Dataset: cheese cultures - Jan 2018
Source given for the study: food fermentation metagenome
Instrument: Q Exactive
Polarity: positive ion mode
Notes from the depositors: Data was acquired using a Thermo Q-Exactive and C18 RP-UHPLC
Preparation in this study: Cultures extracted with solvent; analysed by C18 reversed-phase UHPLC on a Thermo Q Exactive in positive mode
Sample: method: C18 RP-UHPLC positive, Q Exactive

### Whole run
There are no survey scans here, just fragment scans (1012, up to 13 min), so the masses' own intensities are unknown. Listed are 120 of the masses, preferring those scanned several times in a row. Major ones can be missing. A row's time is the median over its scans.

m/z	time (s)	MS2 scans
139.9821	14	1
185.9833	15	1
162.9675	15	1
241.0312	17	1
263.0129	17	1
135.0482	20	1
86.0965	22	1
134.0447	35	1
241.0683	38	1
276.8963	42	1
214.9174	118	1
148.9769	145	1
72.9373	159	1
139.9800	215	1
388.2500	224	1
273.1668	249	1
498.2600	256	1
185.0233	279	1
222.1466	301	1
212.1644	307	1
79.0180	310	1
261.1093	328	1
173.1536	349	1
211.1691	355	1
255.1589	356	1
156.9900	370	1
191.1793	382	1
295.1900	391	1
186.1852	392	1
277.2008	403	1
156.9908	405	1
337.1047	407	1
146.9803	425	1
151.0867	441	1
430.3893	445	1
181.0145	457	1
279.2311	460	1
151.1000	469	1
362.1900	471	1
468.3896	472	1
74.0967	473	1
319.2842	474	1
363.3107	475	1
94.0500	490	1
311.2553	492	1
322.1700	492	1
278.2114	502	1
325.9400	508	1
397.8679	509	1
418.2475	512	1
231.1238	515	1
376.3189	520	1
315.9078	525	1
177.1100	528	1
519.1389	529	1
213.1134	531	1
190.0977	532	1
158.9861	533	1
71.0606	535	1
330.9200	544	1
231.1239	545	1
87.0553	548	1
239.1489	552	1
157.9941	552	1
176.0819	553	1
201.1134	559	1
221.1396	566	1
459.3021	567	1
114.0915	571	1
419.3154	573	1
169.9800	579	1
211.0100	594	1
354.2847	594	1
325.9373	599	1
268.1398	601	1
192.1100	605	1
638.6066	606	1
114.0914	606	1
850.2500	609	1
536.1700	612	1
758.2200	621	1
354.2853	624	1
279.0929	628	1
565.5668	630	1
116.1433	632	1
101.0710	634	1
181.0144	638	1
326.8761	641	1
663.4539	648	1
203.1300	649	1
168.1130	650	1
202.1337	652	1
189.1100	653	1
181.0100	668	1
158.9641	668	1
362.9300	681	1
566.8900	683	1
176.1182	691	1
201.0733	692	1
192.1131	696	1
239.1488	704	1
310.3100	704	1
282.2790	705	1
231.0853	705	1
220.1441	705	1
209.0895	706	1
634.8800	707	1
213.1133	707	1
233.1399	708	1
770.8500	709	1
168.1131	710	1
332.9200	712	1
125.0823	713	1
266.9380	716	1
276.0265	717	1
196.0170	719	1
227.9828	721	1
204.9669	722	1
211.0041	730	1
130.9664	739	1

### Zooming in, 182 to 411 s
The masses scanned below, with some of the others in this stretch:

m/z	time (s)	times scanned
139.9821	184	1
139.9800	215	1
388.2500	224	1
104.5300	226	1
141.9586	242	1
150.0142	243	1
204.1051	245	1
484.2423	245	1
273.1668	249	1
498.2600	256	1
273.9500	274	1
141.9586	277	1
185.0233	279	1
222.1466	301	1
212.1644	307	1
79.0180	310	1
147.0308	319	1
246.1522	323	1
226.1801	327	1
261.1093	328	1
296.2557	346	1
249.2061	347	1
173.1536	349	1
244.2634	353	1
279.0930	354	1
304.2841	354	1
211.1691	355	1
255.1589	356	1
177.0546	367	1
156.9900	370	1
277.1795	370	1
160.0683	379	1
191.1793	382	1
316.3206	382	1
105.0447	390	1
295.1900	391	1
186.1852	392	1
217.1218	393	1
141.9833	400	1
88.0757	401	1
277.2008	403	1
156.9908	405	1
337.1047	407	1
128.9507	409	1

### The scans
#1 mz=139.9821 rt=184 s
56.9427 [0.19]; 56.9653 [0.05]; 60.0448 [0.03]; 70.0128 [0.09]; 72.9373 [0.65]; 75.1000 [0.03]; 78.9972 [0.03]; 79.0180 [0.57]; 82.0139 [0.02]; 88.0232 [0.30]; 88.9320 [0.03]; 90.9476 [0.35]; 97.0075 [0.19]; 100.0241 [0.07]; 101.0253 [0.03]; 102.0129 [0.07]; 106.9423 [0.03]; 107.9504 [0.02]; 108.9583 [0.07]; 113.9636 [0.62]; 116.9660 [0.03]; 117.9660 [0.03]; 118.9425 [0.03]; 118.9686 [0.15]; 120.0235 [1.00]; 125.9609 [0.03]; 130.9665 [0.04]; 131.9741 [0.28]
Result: Reads as inorganic or metal-containing ion.

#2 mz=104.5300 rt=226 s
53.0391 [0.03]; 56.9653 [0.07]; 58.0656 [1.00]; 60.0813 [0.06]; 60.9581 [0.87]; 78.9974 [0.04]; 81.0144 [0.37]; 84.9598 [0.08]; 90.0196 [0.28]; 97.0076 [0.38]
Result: Unknown.

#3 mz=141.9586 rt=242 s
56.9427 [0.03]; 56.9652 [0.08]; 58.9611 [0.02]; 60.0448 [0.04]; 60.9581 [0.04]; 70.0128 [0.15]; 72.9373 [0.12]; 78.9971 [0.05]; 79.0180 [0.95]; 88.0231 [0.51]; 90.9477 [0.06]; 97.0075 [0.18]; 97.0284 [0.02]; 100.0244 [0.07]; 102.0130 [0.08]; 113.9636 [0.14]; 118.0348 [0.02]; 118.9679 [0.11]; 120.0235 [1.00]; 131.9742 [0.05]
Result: Precursor loses CO to 113.9636.

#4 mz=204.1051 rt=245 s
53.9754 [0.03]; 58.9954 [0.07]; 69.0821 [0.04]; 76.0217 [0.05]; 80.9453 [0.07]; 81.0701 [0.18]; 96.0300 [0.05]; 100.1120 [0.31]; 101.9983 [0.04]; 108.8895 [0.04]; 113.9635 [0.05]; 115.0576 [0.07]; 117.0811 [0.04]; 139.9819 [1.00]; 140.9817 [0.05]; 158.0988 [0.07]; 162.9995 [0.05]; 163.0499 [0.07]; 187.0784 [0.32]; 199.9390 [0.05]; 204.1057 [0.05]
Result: Precursor loses NH3 to 187.0784. Ion C9H18NO2S+, likely [M+H]+ of C9H17NO2S; structure open. Some main peaks are unassigned, so the spectrum may be mixed.

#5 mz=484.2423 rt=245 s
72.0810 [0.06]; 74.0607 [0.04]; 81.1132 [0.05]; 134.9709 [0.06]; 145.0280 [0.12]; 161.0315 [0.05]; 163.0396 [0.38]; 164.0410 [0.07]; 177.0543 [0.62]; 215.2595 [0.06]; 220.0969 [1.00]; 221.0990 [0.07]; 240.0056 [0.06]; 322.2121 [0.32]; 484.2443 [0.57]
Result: Likely Caffeoyl,feruloyl-spermidine, COc1cc(C=CC(=O)NCCCCNCCCNC(=O)C=Cc2ccc(O)c(O)c2)ccc1O or a close isomer (C26H33N3O6, [M+H]+).
Chance of each structure for C26H33N3O6 [M+H]+:
- Caffeoyl,feruloyl-spermidine, COc1cc(C=CC(=O)NCCCCNCCCNC(=O)C=Cc2ccc(O)c(O)c2)ccc1O, p=18%
- COc1cc(C=CC(=O)N(CCCCN)CCCNC(=O)C=Cc2ccc(O)c(O)c2)ccc1O (in silico), p=3%
- none of these, p=79%

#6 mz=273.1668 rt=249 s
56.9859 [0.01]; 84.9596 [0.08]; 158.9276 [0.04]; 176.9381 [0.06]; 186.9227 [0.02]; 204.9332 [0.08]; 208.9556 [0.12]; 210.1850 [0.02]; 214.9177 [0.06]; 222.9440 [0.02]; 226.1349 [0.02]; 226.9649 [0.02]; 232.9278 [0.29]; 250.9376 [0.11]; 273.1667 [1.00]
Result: Reads as inorganic or metal-containing ion.

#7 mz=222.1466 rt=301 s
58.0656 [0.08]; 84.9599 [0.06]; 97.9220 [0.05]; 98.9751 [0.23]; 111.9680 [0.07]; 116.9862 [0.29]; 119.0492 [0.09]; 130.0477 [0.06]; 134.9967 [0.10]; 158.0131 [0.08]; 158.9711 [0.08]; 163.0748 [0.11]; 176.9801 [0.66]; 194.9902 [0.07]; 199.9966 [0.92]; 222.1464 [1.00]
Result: Ion formula C11H21NNaO2+; adduct and structure open. Another ion of the same compound would help confirm this. Some main peaks are unassigned, so the spectrum may be mixed.

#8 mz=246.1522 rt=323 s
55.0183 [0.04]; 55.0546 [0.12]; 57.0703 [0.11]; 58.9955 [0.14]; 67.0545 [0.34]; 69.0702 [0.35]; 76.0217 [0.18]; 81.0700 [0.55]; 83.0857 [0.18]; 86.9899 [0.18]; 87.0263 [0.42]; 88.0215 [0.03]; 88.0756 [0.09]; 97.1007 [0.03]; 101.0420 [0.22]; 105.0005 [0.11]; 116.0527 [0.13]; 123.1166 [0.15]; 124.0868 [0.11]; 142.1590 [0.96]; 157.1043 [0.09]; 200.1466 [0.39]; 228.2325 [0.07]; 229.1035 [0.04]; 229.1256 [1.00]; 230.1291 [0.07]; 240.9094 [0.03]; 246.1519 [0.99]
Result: Precursor loses NH3 to 229.1256, CH2O2 to 200.1466. Peaks explained: 229.1256 C12H21O2S+, 200.1466 C11H22NS+, 142.1590 C9H20N+, 87.0263 C4H7S+, 81.0700 C6H9+, 69.0702 C5H9+. [M+H]+ of C12H23NO2S, probably 2-octyl-1,3-thiazolidine-4-carboxylic acid, CCCCCCCCC1NC(C(=O)O)CS1. Class: Carboxylic acids and derivatives.
Chance of each structure for C12H23NO2S [M+H]+:
- 2-octyl-1,3-thiazolidine-4-carboxylic acid, CCCCCCCCC1NC(C(=O)O)CS1, p=70%
- none of these, p=30%

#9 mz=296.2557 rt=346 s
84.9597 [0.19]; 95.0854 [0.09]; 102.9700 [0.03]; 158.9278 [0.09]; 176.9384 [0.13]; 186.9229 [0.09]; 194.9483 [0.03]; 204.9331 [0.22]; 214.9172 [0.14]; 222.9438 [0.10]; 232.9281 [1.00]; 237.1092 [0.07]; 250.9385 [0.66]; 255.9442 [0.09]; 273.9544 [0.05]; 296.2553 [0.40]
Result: Reads as inorganic or metal-containing ion.

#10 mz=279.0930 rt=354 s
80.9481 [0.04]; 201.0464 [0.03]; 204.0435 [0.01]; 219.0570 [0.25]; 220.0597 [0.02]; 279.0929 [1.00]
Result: Precursor loses C6H6 to 201.0464. Tentative composition C18H16OP+.

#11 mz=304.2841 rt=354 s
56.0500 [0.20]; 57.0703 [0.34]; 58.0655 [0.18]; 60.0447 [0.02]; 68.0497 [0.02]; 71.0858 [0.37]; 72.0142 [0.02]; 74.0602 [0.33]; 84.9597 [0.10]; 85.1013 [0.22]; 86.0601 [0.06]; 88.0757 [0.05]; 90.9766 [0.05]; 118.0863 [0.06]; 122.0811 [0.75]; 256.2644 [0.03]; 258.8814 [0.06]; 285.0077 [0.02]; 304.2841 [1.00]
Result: Fragment formulas: 122.0811 C4H12NO3+, 71.0858 C5H11+. [M+H]+ of C17H37NO3; a weak lead is N,N-bis(2-hydroxyethyl)tridecan-1-amine oxide, CCCCCCCCCCCCC[N+]([O-])(CCO)CCO or something close to it.

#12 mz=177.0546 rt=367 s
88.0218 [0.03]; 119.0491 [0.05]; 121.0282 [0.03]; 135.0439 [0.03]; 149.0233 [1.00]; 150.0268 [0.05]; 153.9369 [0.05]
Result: Precursor loses C2H4 to 149.0233. [M+H-H2O]+ of C10H10O4, probably Monoethyl phthalate, CCOC(=O)c1ccccc1C(=O)O.
Chance of each structure for C10H10O4 [M+H-H2O]+:
- Monoethyl phthalate, CCOC(=O)c1ccccc1C(=O)O, p=75%
- none of these, p=25%

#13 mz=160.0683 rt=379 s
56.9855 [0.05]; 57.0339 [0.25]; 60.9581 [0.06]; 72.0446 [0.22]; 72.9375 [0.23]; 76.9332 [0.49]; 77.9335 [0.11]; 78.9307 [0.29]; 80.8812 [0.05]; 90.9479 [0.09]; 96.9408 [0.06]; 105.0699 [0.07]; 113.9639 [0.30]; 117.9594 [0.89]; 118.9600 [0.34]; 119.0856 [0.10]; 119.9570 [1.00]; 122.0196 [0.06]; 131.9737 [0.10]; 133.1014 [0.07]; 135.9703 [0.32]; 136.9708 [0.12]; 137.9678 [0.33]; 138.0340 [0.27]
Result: Not annotated.

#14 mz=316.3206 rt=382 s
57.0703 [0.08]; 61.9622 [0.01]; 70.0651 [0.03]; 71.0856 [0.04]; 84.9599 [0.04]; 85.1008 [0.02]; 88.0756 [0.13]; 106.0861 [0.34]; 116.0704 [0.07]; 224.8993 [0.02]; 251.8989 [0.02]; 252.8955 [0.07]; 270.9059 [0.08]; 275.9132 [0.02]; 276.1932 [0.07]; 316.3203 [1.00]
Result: Ion formula C19H42NO2+; adduct and structure open. This scan alone may not settle the call.

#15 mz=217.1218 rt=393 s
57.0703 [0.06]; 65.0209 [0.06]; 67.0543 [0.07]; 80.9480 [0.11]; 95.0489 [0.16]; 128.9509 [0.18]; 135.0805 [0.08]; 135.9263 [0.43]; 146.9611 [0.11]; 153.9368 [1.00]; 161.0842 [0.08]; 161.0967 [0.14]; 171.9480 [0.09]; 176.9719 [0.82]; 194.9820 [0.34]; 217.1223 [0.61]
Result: Ion formula C14H17O2+; adduct and structure open. This scan alone may not settle the call.

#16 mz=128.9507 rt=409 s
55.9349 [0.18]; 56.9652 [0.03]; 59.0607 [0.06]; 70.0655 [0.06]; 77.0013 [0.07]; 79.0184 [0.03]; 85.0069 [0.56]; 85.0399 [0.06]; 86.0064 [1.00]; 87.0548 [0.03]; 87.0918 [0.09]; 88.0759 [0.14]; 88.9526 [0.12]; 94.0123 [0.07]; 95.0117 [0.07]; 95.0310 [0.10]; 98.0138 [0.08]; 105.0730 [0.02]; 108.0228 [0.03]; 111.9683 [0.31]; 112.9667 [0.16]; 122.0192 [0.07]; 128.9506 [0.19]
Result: Tentative composition C2H3Cl2O2+. The call may need more than this one scan. Some main peaks are unassigned, so the spectrum may be mixed.

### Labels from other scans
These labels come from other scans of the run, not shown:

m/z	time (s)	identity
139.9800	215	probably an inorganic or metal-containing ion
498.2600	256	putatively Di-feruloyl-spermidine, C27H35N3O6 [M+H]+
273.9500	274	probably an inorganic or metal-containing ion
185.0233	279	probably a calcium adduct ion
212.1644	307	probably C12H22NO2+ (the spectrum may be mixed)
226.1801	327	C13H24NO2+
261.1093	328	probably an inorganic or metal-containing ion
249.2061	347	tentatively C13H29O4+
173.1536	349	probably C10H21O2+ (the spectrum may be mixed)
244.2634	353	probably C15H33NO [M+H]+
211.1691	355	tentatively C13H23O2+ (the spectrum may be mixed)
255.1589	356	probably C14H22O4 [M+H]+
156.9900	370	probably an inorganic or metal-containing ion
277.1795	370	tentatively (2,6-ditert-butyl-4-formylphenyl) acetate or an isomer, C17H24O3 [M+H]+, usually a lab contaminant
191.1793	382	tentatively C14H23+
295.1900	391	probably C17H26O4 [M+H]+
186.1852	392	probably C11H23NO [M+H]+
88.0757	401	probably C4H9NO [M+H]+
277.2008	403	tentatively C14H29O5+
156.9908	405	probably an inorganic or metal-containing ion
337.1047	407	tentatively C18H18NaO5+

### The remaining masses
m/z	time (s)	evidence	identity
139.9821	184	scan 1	probably an inorganic or metal-containing ion
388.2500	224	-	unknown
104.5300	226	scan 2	unknown
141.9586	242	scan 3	unknown
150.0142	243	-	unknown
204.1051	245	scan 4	probably C9H17NO2S [M+H]+ (the spectrum may be mixed)
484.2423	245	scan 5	likely Caffeoyl,feruloyl-spermidine or an isomer, C26H33N3O6 [M+H]+
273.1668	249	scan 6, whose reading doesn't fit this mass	unknown
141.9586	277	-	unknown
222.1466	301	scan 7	probably C11H21NNaO2+ (the spectrum may be mixed)
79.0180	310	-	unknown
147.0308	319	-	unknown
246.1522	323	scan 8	likely 2-octyl-1,3-thiazolidine-4-carboxylic acid, C12H23NO2S [M+H]+
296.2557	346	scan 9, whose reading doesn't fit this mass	unknown
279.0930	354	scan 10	tentatively C18H16OP+
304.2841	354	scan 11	tentatively N,N-bis(2-hydroxyethyl)tridecan-1-amine oxide or an isomer, C17H37NO3 [M+H]+, usually a lab contaminant
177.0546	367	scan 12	likely Monoethyl phthalate, C10H10O4 [M+H-H2O]+, usually a lab contaminant
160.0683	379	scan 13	unknown
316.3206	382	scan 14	probably C19H42NO2+
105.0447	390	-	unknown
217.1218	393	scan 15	probably C14H17O2+
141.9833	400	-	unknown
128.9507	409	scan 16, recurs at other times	tentatively C2H3Cl2O2+ (the spectrum may be mixed) (perhaps background, or a peak's tail)